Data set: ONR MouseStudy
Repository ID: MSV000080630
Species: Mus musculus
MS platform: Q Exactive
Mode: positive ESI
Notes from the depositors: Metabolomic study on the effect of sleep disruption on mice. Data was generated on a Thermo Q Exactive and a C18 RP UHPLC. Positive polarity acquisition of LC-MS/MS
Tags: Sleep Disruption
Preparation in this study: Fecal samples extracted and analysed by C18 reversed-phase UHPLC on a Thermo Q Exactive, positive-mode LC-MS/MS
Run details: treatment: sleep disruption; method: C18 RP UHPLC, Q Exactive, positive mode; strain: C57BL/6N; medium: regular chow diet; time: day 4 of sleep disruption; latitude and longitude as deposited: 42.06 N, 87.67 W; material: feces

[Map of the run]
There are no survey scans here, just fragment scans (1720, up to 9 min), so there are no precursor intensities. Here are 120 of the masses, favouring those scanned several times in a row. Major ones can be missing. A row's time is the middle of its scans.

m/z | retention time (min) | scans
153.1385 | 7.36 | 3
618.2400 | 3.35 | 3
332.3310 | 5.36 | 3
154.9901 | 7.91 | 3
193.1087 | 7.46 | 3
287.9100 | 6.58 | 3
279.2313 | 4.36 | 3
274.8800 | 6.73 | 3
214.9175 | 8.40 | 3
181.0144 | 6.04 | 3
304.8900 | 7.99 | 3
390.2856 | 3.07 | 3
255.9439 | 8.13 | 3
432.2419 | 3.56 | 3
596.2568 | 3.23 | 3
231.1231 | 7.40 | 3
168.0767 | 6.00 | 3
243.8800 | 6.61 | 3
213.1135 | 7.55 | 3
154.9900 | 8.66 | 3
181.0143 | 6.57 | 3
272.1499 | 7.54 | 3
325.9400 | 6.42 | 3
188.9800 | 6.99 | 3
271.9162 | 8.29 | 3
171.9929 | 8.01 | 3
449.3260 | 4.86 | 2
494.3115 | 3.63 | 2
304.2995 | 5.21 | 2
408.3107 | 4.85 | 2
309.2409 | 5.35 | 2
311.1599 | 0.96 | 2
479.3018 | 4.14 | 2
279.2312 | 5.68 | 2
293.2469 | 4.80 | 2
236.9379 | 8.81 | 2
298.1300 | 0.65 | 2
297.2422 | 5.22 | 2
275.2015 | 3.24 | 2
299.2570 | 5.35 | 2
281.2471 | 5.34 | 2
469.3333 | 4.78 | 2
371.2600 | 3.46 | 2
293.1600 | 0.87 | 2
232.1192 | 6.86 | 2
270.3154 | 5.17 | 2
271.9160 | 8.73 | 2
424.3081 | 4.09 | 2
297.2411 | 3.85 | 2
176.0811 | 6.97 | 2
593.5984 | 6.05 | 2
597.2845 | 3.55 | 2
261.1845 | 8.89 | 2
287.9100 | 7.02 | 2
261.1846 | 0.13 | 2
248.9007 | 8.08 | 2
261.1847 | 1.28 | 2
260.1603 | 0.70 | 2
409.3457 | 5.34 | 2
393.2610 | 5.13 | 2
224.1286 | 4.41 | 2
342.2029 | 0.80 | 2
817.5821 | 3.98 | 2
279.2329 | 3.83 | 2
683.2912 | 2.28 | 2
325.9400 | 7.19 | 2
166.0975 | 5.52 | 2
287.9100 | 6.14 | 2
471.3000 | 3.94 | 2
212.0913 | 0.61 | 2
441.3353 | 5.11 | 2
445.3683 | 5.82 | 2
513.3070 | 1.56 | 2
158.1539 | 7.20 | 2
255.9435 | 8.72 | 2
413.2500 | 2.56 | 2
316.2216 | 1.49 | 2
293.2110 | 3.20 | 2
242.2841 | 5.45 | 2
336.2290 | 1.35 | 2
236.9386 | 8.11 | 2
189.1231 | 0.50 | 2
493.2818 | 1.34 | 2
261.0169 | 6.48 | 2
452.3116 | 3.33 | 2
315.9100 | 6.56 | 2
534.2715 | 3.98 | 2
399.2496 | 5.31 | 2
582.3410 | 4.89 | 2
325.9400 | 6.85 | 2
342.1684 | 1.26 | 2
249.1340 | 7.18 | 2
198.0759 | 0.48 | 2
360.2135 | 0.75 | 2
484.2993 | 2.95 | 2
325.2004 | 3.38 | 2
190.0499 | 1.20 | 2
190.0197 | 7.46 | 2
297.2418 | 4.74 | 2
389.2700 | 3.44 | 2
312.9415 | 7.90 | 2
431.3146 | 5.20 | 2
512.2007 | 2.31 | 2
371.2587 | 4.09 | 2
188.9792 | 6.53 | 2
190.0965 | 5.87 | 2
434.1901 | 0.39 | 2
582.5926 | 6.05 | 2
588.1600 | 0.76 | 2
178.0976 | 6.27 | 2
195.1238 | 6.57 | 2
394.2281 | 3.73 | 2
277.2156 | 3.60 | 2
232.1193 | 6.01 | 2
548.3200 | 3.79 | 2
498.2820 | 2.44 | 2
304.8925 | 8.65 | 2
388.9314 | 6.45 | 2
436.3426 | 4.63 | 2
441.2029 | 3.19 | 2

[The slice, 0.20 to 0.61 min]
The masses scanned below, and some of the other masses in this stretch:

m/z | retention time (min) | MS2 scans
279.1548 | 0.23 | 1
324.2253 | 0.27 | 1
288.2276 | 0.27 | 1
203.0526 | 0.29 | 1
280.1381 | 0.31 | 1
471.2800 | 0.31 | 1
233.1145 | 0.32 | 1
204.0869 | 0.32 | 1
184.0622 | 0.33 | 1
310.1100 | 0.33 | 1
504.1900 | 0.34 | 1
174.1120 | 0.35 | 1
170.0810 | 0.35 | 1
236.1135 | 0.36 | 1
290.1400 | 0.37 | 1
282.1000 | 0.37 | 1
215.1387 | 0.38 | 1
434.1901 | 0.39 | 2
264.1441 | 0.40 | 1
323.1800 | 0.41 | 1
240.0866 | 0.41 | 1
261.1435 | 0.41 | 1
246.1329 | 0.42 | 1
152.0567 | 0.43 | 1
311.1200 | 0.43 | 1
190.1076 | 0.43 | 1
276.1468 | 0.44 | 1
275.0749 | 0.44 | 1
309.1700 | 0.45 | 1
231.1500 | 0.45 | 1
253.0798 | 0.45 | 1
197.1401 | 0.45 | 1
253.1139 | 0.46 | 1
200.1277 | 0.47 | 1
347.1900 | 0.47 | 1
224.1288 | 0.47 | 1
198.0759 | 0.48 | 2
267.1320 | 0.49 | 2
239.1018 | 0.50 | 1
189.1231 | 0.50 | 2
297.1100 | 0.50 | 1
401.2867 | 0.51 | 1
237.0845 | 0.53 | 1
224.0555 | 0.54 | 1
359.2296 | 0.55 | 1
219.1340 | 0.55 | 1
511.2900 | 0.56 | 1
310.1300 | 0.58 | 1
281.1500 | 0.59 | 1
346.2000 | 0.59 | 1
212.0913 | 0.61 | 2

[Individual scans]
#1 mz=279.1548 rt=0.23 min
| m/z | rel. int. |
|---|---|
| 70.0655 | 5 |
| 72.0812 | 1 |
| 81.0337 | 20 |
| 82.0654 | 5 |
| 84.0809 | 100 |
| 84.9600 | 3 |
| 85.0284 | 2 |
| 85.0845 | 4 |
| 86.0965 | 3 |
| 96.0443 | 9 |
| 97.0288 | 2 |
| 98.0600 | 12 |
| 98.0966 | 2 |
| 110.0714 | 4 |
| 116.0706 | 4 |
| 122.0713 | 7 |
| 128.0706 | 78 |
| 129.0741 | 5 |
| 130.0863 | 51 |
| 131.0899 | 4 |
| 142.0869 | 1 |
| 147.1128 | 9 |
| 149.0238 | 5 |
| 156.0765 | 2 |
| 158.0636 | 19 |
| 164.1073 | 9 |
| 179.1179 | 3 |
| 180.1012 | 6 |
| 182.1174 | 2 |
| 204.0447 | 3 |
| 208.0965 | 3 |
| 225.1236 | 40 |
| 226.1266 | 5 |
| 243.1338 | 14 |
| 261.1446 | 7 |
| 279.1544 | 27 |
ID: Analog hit: fructosyl-lysine | NC(CCCCNCC(=O)C(O)C(O)C(O)CO)C(=O)O | [M+H]+ | delta -30.0106 | -CH2O. Ion C11H23N2O6+, neutral C11H22N2O6. The scaffold is a hypothesis.
Peak formulas, by exact mass: 279.1544 C11H23N2O6+ precursor; 261.1446 C11H21N2O5+; 243.1338 C11H19N2O4+; 225.1236 C11H17N2O3+; 208.0965 C11H14NO3+; 182.1174 C10H16NO2+; 180.1012 C10H14NO2+; 179.1179 C10H15N2O+; 164.1073 C10H14NO+; 147.1128 C6H15N2O2+; 142.0869 C7H12NO2+; 130.0863 C6H12NO2+; 128.0706 C6H10NO2+; 116.0706 C5H10NO2+; 98.0966 C6H12N+; 98.0600 C5H8NO+; 97.0288 C5H5O2+; 96.0443 C5H6NO+; 86.0965 C5H12N+; 85.0284 C4H5O2+; 84.0809 C5H10N+; 82.0654 C5H8N+; 81.0337 C5H5O+; 70.0655 C4H8N+

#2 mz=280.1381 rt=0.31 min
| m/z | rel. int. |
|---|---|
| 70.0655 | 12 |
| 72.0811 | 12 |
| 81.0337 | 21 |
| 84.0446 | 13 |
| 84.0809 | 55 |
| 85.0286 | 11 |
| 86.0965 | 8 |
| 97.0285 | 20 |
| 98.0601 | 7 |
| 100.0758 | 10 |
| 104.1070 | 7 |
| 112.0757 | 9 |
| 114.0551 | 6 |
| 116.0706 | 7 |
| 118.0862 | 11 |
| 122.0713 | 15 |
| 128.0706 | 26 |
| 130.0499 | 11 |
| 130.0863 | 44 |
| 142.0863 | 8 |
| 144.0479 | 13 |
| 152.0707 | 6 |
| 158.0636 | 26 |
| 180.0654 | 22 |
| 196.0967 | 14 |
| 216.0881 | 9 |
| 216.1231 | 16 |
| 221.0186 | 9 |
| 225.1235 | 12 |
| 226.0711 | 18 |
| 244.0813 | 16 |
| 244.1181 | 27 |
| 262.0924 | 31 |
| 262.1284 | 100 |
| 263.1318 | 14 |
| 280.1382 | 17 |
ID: Likely formula C11H21NO7 ([M+H]+, ion C11H22NO7+). (p = 0.96). Likely class: Carboxylic acids and derivatives.
Peak formulas, by exact mass: 280.1382 C11H22NO7+ precursor; 262.1284 C11H20NO6+; 244.1181 C11H18NO5+; 216.1231 C10H18NO4+; 216.0881 C9H14NO5+; 196.0967 C10H14NO3+; 180.0654 C9H10NO3+; 152.0707 C8H10NO2+; 142.0863 C7H12NO2+; 130.0863 C6H12NO2+; 130.0499 C5H8NO3+; 128.0706 C6H10NO2+; 118.0862 C5H12NO2+; 116.0706 C5H10NO2+; 114.0551 C5H8NO2+; 112.0757 C6H10NO+; 104.1070 C5H14NO+; 100.0758 C5H10NO+; 98.0601 C5H8NO+; 97.0285 C5H5O2+; 86.0965 C5H12N+; 85.0286 C4H5O2+; 84.0809 C5H10N+; 84.0446 C4H6NO+; 81.0337 C5H5O+; 72.0811 C4H10N+; 70.0655 C4H8N+
Candidates for C11H21NO7 [M+H]+, with the chance of each: CC(C)C(NCC(=O)C(O)C(O)C(O)CO)C(=O)O: 0.14; N-(1-Deoxy-1-fructosyl)valine, CC(C)C(NCC1(O)OC(CO)C(O)C1O)C(=O)O: 0.11; N-(1-deoxy-fructopyranos-1-yl)-valine betaine, CC(C)C(NCC1(O)OCC(O)C(O)C1O)C(=O)O: 0.09; not listed: 0.66

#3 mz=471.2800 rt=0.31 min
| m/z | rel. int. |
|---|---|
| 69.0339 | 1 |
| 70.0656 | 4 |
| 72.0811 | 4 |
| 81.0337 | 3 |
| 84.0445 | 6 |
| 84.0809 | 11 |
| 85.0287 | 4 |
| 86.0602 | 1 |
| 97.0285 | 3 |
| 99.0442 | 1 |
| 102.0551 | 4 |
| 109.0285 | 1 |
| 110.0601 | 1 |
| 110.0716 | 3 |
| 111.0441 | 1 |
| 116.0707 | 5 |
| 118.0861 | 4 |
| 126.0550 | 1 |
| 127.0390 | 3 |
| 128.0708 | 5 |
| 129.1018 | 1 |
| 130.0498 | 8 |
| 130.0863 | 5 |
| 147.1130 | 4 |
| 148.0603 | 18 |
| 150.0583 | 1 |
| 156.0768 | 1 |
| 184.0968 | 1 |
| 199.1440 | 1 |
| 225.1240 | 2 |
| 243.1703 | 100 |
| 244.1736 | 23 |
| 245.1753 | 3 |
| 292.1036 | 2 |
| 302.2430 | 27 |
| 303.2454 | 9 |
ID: Low-mass fragments fit 130.0498 C5H8NO3+, 84.0809 C5H10N+, 84.0445 C4H6NO+.

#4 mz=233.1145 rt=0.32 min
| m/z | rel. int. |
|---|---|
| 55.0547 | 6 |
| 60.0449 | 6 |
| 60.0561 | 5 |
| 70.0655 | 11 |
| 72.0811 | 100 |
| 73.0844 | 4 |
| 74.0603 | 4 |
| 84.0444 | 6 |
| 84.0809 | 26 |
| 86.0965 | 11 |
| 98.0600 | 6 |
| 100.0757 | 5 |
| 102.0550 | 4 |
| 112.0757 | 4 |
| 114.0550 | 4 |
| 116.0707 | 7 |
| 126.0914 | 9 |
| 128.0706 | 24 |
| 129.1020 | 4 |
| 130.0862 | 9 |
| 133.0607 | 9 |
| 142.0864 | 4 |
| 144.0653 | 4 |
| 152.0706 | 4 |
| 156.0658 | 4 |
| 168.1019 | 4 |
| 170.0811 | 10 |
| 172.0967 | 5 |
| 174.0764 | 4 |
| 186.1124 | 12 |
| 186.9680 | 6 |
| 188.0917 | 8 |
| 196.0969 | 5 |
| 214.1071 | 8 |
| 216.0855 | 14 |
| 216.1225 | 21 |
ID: Likely formula C9H16N2O5 ([M+H]+, ion C9H17N2O5+). (p = 0.95).
Peak formulas, by exact mass: 216.0855 C9H14NO5+; 188.0917 C8H14NO4+; 174.0764 C7H12NO4+; 172.0967 C8H14NO3+; 170.0811 C8H12NO3+; 156.0658 C7H10NO3+; 142.0864 C7H12NO2+; 133.0607 C4H9N2O3+; 130.0862 C6H12NO2+; 129.1020 C6H13N2O+; 128.0706 C6H10NO2+; 126.0914 C7H12NO+; 116.0707 C5H10NO2+; 112.0757 C6H10NO+; 102.0550 C4H8NO2+; 100.0757 C5H10NO+; 98.0600 C5H8NO+; 86.0965 C5H12N+; 84.0809 C5H10N+; 84.0444 C4H6NO+; 74.0603 C3H8NO+; 72.0811 C4H10N+; 70.0655 C4H8N+; 60.0449 C2H6NO+; 55.0547 C4H7+

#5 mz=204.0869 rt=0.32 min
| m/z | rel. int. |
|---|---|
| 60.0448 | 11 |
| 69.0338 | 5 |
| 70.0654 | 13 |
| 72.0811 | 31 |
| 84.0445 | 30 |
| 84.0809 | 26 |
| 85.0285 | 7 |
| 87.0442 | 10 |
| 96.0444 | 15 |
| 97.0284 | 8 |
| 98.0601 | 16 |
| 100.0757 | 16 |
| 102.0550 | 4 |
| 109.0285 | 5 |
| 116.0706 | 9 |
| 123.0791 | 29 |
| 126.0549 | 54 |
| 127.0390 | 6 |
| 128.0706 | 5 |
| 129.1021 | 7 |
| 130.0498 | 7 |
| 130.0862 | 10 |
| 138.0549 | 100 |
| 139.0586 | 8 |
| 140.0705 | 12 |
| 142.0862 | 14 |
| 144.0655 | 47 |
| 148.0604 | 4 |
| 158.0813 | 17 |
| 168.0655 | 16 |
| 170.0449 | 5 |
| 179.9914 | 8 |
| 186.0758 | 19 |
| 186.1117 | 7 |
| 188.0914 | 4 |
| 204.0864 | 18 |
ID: Composition C8H14NO5+; not identified further. May be an in-source fragment. (p = 1.00).
Peak formulas, by exact mass: 204.0864 C8H14NO5+ precursor; 186.0758 C8H12NO4+; 170.0449 C7H8NO4+; 168.0655 C8H10NO3+; 158.0813 C7H12NO3+; 148.0604 C5H10NO4+; 144.0655 C6H10NO3+; 142.0862 C7H12NO2+; 140.0705 C7H10NO2+; 138.0549 C7H8NO2+; 130.0862 C6H12NO2+; 130.0498 C5H8NO3+; 128.0706 C6H10NO2+; 127.0390 C6H7O3+; 126.0549 C6H8NO2+; 116.0706 C5H10NO2+; 109.0285 C6H5O2+; 102.0550 C4H8NO2+; 100.0757 C5H10NO+; 98.0601 C5H8NO+; 97.0284 C5H5O2+; 96.0444 C5H6NO+; 87.0442 C4H7O2+; 85.0285 C4H5O2+; 84.0809 C5H10N+; 84.0445 C4H6NO+; 72.0811 C4H10N+; 70.0654 C4H8N+; 69.0338 C4H5O+; 60.0448 C2H6NO+

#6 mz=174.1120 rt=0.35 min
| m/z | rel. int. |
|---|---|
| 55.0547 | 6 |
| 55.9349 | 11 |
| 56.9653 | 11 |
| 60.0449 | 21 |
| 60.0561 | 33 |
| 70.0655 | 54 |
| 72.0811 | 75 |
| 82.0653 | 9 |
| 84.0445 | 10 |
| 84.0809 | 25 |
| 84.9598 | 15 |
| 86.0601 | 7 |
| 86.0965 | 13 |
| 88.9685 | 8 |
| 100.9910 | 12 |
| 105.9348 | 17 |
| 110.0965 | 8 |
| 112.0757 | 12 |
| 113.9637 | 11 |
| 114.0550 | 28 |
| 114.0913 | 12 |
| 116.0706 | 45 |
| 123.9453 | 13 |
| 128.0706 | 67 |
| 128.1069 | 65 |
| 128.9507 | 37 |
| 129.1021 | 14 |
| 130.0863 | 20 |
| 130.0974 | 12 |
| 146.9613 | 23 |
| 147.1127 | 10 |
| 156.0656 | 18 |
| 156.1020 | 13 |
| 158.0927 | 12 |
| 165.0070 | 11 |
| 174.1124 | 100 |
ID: Likely formula C8H15NO3 ([M+H]+, ion C8H16NO3+). (p = 0.92).
Peak formulas, by exact mass: 174.1124 C8H16NO3+ precursor; 156.1020 C8H14NO2+; 130.0863 C6H12NO2+; 128.1069 C7H14NO+; 128.0706 C6H10NO2+; 116.0706 C5H10NO2+; 114.0913 C6H12NO+; 114.0550 C5H8NO2+; 112.0757 C6H10NO+; 110.0965 C7H12N+; 86.0965 C5H12N+; 86.0601 C4H8NO+; 84.0809 C5H10N+; 84.0445 C4H6NO+; 82.0653 C5H8N+; 72.0811 C4H10N+; 70.0655 C4H8N+; 60.0449 C2H6NO+; 55.0547 C4H7+

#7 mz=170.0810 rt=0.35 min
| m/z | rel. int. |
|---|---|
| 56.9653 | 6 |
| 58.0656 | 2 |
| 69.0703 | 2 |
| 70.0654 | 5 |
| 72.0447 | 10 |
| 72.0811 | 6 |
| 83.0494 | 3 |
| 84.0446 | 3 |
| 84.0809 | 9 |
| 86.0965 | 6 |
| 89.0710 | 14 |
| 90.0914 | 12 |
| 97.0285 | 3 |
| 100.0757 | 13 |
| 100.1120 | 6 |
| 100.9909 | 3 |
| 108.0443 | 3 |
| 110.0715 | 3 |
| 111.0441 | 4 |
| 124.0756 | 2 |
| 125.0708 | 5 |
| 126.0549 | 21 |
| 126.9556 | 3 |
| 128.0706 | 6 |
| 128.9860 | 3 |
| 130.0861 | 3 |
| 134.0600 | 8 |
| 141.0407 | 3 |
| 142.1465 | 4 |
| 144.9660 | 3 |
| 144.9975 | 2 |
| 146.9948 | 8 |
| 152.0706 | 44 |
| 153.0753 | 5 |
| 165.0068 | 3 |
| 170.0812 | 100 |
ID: Composition C8H12NO3+; not identified further. (p = 1.00).
Peak formulas, by exact mass: 170.0812 C8H12NO3+ precursor; 152.0706 C8H10NO2+; 134.0600 C8H8NO+; 128.0706 C6H10NO2+; 126.0549 C6H8NO2+; 124.0756 C7H10NO+; 111.0441 C6H7O2+; 108.0443 C6H6NO+; 100.0757 C5H10NO+; 97.0285 C5H5O2+; 86.0965 C5H12N+; 84.0809 C5H10N+; 84.0446 C4H6NO+; 83.0494 C5H7O+; 72.0811 C4H10N+; 72.0447 C3H6NO+; 70.0654 C4H8N+; 69.0703 C5H9+; 58.0656 C3H8N+

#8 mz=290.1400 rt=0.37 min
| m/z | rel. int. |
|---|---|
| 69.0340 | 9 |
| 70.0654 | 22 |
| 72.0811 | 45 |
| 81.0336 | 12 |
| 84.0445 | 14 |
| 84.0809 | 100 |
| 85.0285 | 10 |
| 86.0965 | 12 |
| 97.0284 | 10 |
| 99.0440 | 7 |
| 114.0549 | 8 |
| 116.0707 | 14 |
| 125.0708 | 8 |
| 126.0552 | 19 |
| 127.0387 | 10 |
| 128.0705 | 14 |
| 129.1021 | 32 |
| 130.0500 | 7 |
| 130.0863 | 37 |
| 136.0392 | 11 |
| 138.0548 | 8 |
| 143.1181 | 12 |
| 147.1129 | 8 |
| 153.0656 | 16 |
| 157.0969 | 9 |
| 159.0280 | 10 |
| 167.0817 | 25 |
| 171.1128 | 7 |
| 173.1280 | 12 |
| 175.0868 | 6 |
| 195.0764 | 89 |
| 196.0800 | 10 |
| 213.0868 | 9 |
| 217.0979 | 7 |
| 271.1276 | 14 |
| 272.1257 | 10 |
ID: Low-mass fragments fit 130.0500 C5H8NO3+, 116.0707 C5H10NO2+, 114.0549 C5H8NO2+, 86.0965 C5H12N+, 85.0285 C4H5O2+, 84.0809 C5H10N+, 84.0445 C4H6NO+, 72.0811 C4H10N+, 70.0654 C4H8N+, 69.0340 C4H5O+.

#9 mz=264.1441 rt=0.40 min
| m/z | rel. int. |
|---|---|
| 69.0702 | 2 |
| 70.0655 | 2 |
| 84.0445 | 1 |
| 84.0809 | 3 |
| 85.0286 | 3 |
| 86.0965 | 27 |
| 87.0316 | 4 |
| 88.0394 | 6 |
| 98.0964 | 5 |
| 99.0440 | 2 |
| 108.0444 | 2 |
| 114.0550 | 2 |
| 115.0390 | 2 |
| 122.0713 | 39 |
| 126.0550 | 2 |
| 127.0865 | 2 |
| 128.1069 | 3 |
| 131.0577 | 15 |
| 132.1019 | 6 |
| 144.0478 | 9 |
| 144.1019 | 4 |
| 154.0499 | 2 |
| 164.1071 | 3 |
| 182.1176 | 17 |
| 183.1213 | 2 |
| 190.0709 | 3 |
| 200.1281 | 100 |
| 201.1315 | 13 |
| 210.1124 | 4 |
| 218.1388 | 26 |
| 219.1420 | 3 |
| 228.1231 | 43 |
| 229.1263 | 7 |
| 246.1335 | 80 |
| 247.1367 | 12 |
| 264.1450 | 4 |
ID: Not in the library, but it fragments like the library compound (CC(C)CC(NC(C=O)C(O)C(O)C(O)CO)C(=O)O) offset by -30.0106 = -CH2O. Formula C11H21NO6, [M+H]+. The link is tentative.
Peak formulas, by exact mass: 264.1450 C11H22NO6+ precursor; 246.1335 C11H20NO5+; 228.1231 C11H18NO4+; 218.1388 C10H20NO4+; 210.1124 C11H16NO3+; 200.1281 C10H18NO3+; 190.0709 C7H12NO5+; 182.1176 C10H16NO2+; 164.1071 C10H14NO+; 144.1019 C7H14NO2+; 132.1019 C6H14NO2+; 128.1069 C7H14NO+; 126.0550 C6H8NO2+; 114.0550 C5H8NO2+; 99.0440 C5H7O2+; 98.0964 C6H12N+; 88.0394 C3H6NO2+; 86.0965 C5H12N+; 85.0286 C4H5O2+; 84.0445 C4H6NO+

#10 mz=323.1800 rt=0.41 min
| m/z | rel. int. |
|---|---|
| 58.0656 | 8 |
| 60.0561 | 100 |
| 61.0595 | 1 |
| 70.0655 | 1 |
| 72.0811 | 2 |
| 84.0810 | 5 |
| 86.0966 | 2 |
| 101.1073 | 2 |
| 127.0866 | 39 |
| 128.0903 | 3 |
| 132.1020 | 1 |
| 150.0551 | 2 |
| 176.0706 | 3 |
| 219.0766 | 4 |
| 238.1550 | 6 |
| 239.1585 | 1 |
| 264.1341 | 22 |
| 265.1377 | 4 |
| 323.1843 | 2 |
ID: Best ion formula, uncertain: C14H23N6O3+. (p = 0.58).
Peak formulas, by exact mass: 323.1843 C14H23N6O3+ precursor; 264.1341 C13H18N3O3+; 238.1550 C12H20N3O2+; 219.0766 C11H11N2O3+; 127.0866 C6H11N2O+; 84.0810 C5H10N+; 58.0656 C3H8N+

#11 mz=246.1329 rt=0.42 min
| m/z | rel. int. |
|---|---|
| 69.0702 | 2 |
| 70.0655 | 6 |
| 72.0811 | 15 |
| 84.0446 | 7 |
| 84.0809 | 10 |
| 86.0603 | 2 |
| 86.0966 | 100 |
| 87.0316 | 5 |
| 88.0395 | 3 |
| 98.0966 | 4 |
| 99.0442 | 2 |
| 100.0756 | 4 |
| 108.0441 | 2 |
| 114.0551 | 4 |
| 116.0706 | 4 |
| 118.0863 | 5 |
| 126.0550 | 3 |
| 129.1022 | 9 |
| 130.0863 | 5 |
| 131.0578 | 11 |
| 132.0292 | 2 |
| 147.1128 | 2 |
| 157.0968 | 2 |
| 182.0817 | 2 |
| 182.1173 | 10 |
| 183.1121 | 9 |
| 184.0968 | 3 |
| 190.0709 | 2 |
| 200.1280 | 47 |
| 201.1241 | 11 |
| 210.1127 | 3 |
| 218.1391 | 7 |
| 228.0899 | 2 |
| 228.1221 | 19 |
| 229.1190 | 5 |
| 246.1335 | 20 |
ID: Elutes with scan 9, and the two masses fit one molecule, C11H21NO6, as [M+H]+ there and [M+H-H2O]+ here. So this ion is probably C11H20NO5+.
Peak formulas, by exact mass: 246.1335 C11H20NO5+ precursor; 228.1221 C11H18NO4+; 218.1391 C10H20NO4+; 200.1280 C10H18NO3+; 182.1173 C10H16NO2+; 130.0863 C6H12NO2+; 118.0863 C5H12NO2+; 86.0966 C5H12N+; 84.0809 C5H10N+; 84.0446 C4H6NO+; 72.0811 C4H10N+; 70.0655 C4H8N+

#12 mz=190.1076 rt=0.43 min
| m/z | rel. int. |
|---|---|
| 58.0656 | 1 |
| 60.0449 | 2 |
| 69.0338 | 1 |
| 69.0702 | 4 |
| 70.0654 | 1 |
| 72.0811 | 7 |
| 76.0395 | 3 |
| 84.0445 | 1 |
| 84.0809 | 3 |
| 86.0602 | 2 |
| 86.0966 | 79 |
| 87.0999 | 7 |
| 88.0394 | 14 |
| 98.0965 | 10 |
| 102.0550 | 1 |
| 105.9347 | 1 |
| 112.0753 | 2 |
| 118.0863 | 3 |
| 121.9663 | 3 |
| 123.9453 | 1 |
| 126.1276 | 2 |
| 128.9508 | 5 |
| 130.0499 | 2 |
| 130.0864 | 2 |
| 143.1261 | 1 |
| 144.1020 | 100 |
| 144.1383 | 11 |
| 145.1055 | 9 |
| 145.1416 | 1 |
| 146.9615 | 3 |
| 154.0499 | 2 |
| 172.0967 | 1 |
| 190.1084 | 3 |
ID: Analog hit: Gly-Ile | CCC(C)C(NC(=O)CN)C(=O)O | [M+H]+ | delta +0.9840 | +O -HN. So [M+H]+ of C8H15NO4. The scaffold is a hypothesis.
Peak formulas, by exact mass: 190.1084 C8H16NO4+ precursor; 172.0967 C8H14NO3+; 144.1020 C7H14NO2+; 130.0864 C6H12NO2+; 130.0499 C5H8NO3+; 118.0863 C5H12NO2+; 102.0550 C4H8NO2+; 88.0394 C3H6NO2+; 86.0966 C5H12N+; 86.0602 C4H8NO+; 84.0809 C5H10N+; 84.0445 C4H6NO+; 76.0395 C2H6NO2+; 72.0811 C4H10N+; 70.0654 C4H8N+; 69.0702 C5H9+; 60.0449 C2H6NO+

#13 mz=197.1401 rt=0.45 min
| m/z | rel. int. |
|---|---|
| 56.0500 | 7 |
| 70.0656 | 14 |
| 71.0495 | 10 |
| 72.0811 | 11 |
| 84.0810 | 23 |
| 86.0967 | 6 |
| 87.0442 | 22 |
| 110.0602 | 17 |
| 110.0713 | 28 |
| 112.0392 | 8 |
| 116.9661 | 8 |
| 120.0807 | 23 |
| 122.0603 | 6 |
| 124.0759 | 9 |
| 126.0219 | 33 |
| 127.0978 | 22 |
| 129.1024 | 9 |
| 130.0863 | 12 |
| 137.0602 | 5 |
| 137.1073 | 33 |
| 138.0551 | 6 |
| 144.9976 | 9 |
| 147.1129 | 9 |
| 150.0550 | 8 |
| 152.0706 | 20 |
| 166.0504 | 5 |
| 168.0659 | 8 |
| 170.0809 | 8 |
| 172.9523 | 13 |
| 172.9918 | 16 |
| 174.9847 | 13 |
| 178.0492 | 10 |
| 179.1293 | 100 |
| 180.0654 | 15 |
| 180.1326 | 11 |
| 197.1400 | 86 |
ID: Composition C9H17N4O+; not identified further. (p = 0.93).
Peak formulas, by exact mass: 197.1400 C9H17N4O+ precursor; 179.1293 C9H15N4+; 137.1073 C8H13N2+; 129.1024 C6H13N2O+; 127.0978 C5H11N4+; 124.0759 C7H10NO+; 122.0603 C7H8NO+; 120.0807 C8H10N+; 110.0713 C5H8N3+; 110.0602 C6H8NO+; 86.0967 C5H12N+; 84.0810 C5H10N+; 72.0811 C4H10N+; 71.0495 C4H7O+; 70.0656 C4H8N+; 56.0500 C3H6N+

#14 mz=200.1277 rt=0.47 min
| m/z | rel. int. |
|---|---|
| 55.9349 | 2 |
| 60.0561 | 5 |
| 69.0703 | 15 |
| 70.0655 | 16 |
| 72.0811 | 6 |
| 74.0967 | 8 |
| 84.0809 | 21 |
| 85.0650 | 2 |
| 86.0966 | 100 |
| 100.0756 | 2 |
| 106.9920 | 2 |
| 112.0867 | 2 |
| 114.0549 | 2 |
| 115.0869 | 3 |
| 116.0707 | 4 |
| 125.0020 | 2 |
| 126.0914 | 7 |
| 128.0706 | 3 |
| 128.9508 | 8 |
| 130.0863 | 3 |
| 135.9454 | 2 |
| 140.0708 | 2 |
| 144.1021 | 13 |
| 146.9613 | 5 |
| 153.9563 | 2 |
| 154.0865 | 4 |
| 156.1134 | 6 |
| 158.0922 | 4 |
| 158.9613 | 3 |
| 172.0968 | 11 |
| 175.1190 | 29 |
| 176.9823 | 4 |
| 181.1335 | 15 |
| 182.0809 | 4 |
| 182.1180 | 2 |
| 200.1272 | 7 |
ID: Composition C10H18NO3+; not identified further. May be an in-source fragment. (p = 0.90).
Peak formulas, by exact mass: 200.1272 C10H18NO3+ precursor; 172.0968 C8H14NO3+; 144.1021 C7H14NO2+; 126.0914 C7H12NO+; 86.0966 C5H12N+; 84.0809 C5H10N+; 74.0967 C4H12N+; 72.0811 C4H10N+; 70.0655 C4H8N+; 69.0703 C5H9+

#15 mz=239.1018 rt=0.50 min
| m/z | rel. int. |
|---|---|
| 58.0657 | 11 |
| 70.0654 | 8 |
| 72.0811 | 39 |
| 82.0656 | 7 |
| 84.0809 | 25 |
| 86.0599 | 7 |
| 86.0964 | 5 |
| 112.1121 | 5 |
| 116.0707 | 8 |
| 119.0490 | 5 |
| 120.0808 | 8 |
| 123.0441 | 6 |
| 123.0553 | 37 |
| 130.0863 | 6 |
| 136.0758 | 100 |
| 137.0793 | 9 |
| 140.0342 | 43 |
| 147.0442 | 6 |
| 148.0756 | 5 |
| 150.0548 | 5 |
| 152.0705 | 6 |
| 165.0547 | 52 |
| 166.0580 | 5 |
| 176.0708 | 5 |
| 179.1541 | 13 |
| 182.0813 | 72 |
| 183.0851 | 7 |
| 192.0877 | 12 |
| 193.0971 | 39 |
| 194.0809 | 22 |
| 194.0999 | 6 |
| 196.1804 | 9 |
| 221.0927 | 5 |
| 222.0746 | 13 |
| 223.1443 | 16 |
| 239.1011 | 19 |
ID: Tentative: Gly-Tyr (C11H14N2O4, [M+H]+), NCC(=O)NC(Cc1ccc(O)cc1)C(=O)O, or a close isomer.
Peak formulas, by exact mass: 239.1011 C11H15N2O4+ precursor; 221.0927 C11H13N2O3+; 194.0809 C10H12NO3+; 193.0971 C10H13N2O2+; 182.0813 C9H12NO3+; 165.0547 C9H9O3+; 148.0756 C9H10NO+; 147.0442 C9H7O2+; 140.0342 C6H6NO3+; 136.0758 C8H10NO+; 130.0863 C6H12NO2+; 123.0553 C6H7N2O+; 123.0441 C7H7O2+; 120.0808 C8H10N+; 119.0490 C8H7O+; 116.0707 C5H10NO2+; 86.0964 C5H12N+; 84.0809 C5H10N+; 72.0811 C4H10N+; 70.0654 C4H8N+

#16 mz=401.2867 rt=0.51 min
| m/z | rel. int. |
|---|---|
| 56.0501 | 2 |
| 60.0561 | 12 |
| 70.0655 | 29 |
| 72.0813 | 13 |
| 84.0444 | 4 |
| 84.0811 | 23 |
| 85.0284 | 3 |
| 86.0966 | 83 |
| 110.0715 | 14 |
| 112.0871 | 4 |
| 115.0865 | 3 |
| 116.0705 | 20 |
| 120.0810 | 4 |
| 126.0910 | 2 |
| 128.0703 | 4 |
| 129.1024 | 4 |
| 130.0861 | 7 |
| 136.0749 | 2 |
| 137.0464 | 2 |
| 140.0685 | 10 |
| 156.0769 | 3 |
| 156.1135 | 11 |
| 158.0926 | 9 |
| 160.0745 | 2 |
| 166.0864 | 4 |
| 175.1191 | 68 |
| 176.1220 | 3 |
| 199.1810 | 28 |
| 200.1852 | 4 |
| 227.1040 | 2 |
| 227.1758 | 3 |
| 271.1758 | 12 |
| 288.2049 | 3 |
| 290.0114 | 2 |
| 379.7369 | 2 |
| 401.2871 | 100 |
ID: [M+H]+ of C18H36N6O4: isoleucylleucylarginine, CCC(C)C(N)C(=O)NC(CC(C)C)C(=O)NC(CCCN=C(N)N)C(=O)O, or an isomer much like it. (p = 0.94).
Peak formulas, by exact mass: 401.2871 C18H37N6O4+ precursor; 271.1758 C12H23N4O3+; 199.1810 C11H23N2O+; 175.1191 C6H15N4O2+; 166.0864 C9H12NO2+; 158.0926 C6H12N3O2+; 156.1135 C7H14N3O+; 140.0685 C5H8N4O+•; 130.0861 C6H12NO2+; 129.1024 C6H13N2O+; 128.0703 C6H10NO2+; 120.0810 C8H10N+; 116.0705 C5H10NO2+; 115.0865 C5H11N2O+; 112.0871 C5H10N3+; 110.0715 C5H8N3+; 86.0966 C5H12N+; 84.0811 C5H10N+; 84.0444 C4H6NO+; 72.0813 C4H10N+; 70.0655 C4H8N+

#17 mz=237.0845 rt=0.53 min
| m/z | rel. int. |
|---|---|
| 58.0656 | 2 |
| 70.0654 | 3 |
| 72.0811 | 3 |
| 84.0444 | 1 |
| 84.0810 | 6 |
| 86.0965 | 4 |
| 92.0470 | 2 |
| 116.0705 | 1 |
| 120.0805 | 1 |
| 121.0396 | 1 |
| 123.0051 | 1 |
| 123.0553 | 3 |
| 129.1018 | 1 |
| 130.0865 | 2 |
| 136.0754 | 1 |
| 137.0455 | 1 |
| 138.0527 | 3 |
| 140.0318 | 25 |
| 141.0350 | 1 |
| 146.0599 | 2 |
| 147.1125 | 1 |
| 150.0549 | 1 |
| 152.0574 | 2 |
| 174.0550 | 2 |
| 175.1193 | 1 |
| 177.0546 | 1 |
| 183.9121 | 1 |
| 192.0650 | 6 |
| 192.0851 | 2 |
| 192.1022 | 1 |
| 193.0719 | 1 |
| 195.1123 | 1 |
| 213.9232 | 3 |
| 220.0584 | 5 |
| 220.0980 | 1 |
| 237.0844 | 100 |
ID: Likely formula C9H14N2O4 ([M+Na]+, ion C9H14N2NaO4+). (p = 0.99). Likely class: Carboxylic acids and derivatives.
Peak formulas, by exact mass: 237.0844 C9H14N2NaO4+ precursor; 220.0584 C9H11NNaO4+; 150.0549 C8H8NO2+; 146.0599 C9H8NO+; 140.0318 C4H7NNaO3+; 138.0527 C5H9NNaO2+; 136.0754 C8H10NO+; 130.0865 C6H12NO2+; 129.1018 C6H13N2O+; 123.0553 C6H7N2O+; 121.0396 C6H5N2O+; 120.0805 C8H10N+; 116.0705 C5H10NO2+; 92.0470 C4H7NNa+; 86.0965 C5H12N+; 84.0810 C5H10N+; 72.0811 C4H10N+; 70.0654 C4H8N+; 58.0656 C3H8N+
Candidates for C9H14N2O4 [M+Na]+, with the chance of each: NC(=O)CCC(=O)N1CCCC1C(=O)O (in silico): 0.10; CC(NC=O)C(=O)N1CCCC1C(=O)O (in silico): 0.04; 1-(2-acetamidoacetyl)pyrrolidine-2-carboxylic acid, CC(=O)NCC(=O)N1CCCC1C(=O)O: 0.04; not listed: 0.82

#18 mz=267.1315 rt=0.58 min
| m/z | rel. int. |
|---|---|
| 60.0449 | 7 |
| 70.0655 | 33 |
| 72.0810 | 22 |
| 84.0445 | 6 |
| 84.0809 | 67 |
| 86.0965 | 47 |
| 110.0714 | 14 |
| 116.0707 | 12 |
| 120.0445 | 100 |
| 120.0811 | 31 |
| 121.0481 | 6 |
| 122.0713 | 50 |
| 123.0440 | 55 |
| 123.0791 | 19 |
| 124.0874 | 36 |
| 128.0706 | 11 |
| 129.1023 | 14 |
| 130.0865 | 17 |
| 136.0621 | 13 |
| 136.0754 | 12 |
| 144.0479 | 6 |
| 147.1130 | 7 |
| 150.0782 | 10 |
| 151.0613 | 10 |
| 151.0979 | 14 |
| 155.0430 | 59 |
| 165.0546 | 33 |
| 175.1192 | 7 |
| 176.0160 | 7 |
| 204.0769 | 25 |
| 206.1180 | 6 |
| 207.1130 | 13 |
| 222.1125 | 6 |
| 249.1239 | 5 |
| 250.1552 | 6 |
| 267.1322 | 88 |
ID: Composition C11H20N2NaO4+; not identified further. Another ion of the same compound would help confirm this. (p = 0.92).
Peak formulas, by exact mass: 267.1322 C11H20N2NaO4+ precursor; 207.1130 C11H15N2O2+; 165.0546 C9H9O3+; 155.0430 C4H8N2NaO3+; 150.0782 C8H10N2O+•; 147.1130 C6H15N2O2+; 136.0754 C8H10NO+; 136.0621 C7H8N2O+•; 130.0865 C6H12NO2+; 129.1023 C6H13N2O+; 128.0706 C6H10NO2+; 123.0791 C6H12NaO+; 123.0440 C7H7O2+; 120.0811 C8H10N+; 120.0445 C7H6NO+; 116.0707 C5H10NO2+; 86.0965 C5H12N+; 84.0809 C5H10N+; 84.0445 C4H6NO+; 72.0810 C4H10N+; 70.0655 C4H8N+; 60.0449 C2H6NO+

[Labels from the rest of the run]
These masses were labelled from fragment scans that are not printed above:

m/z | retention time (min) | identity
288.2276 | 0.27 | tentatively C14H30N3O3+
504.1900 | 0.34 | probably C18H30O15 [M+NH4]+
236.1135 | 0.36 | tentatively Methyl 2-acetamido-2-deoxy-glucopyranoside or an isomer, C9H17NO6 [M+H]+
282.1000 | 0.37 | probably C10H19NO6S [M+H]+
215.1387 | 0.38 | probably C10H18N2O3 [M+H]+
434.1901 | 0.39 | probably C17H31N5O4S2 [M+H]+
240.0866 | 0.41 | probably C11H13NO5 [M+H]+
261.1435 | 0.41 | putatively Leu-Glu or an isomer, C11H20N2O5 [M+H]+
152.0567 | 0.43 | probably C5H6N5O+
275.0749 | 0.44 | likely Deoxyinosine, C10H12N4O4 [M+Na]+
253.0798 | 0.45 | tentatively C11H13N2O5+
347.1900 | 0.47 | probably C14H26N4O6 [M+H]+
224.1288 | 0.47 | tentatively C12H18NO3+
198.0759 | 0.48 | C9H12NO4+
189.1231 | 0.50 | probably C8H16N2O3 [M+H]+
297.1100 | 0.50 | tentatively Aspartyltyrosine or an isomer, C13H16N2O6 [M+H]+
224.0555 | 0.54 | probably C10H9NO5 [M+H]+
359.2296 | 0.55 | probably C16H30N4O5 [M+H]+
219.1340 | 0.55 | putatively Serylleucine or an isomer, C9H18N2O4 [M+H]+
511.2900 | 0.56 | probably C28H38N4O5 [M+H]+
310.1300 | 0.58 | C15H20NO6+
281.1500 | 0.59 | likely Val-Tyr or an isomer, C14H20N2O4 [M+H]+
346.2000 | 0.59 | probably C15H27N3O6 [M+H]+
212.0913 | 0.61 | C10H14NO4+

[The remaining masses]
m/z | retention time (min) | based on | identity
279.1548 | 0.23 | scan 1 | probably C11H22N2O6 [M+H]+
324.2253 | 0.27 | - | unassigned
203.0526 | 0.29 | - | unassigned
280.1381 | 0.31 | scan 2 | probably C11H21NO7 [M+H]+
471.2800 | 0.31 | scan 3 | unassigned
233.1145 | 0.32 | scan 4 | probably C9H16N2O5 [M+H]+
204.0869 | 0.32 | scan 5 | C8H14NO5+
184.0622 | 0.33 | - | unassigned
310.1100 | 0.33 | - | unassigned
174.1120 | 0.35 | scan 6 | probably C8H15NO3 [M+H]+
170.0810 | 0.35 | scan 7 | C8H12NO3+
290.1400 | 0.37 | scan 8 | unassigned
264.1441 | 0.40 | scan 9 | probably C11H21NO6 [M+H]+
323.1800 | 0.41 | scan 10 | tentatively C14H23N6O3+
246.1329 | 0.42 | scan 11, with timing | probably [M+H-H2O]+ of the molecule that gives 264.1441 (C11H21NO6)
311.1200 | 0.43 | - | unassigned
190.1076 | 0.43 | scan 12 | probably C8H15NO4 [M+H]+
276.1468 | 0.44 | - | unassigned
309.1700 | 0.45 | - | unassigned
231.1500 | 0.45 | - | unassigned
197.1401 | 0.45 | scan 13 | C9H17N4O+
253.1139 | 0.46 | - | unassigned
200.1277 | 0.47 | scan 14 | probably C10H18NO3+
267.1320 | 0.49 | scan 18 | probably C11H20N2NaO4+
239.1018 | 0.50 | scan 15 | tentatively Gly-Tyr or an isomer, C11H14N2O4 [M+H]+
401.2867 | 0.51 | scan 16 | isoleucylleucylarginine or an isomer, C18H36N6O4 [M+H]+
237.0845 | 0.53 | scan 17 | probably C9H14N2O4 [M+Na]+

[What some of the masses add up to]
- At 0.40 min, 2 masses probably come from one molecule, C11H21NO6: 264.1441 [M+H]+ and 246.1329 [M+H-H2O]+.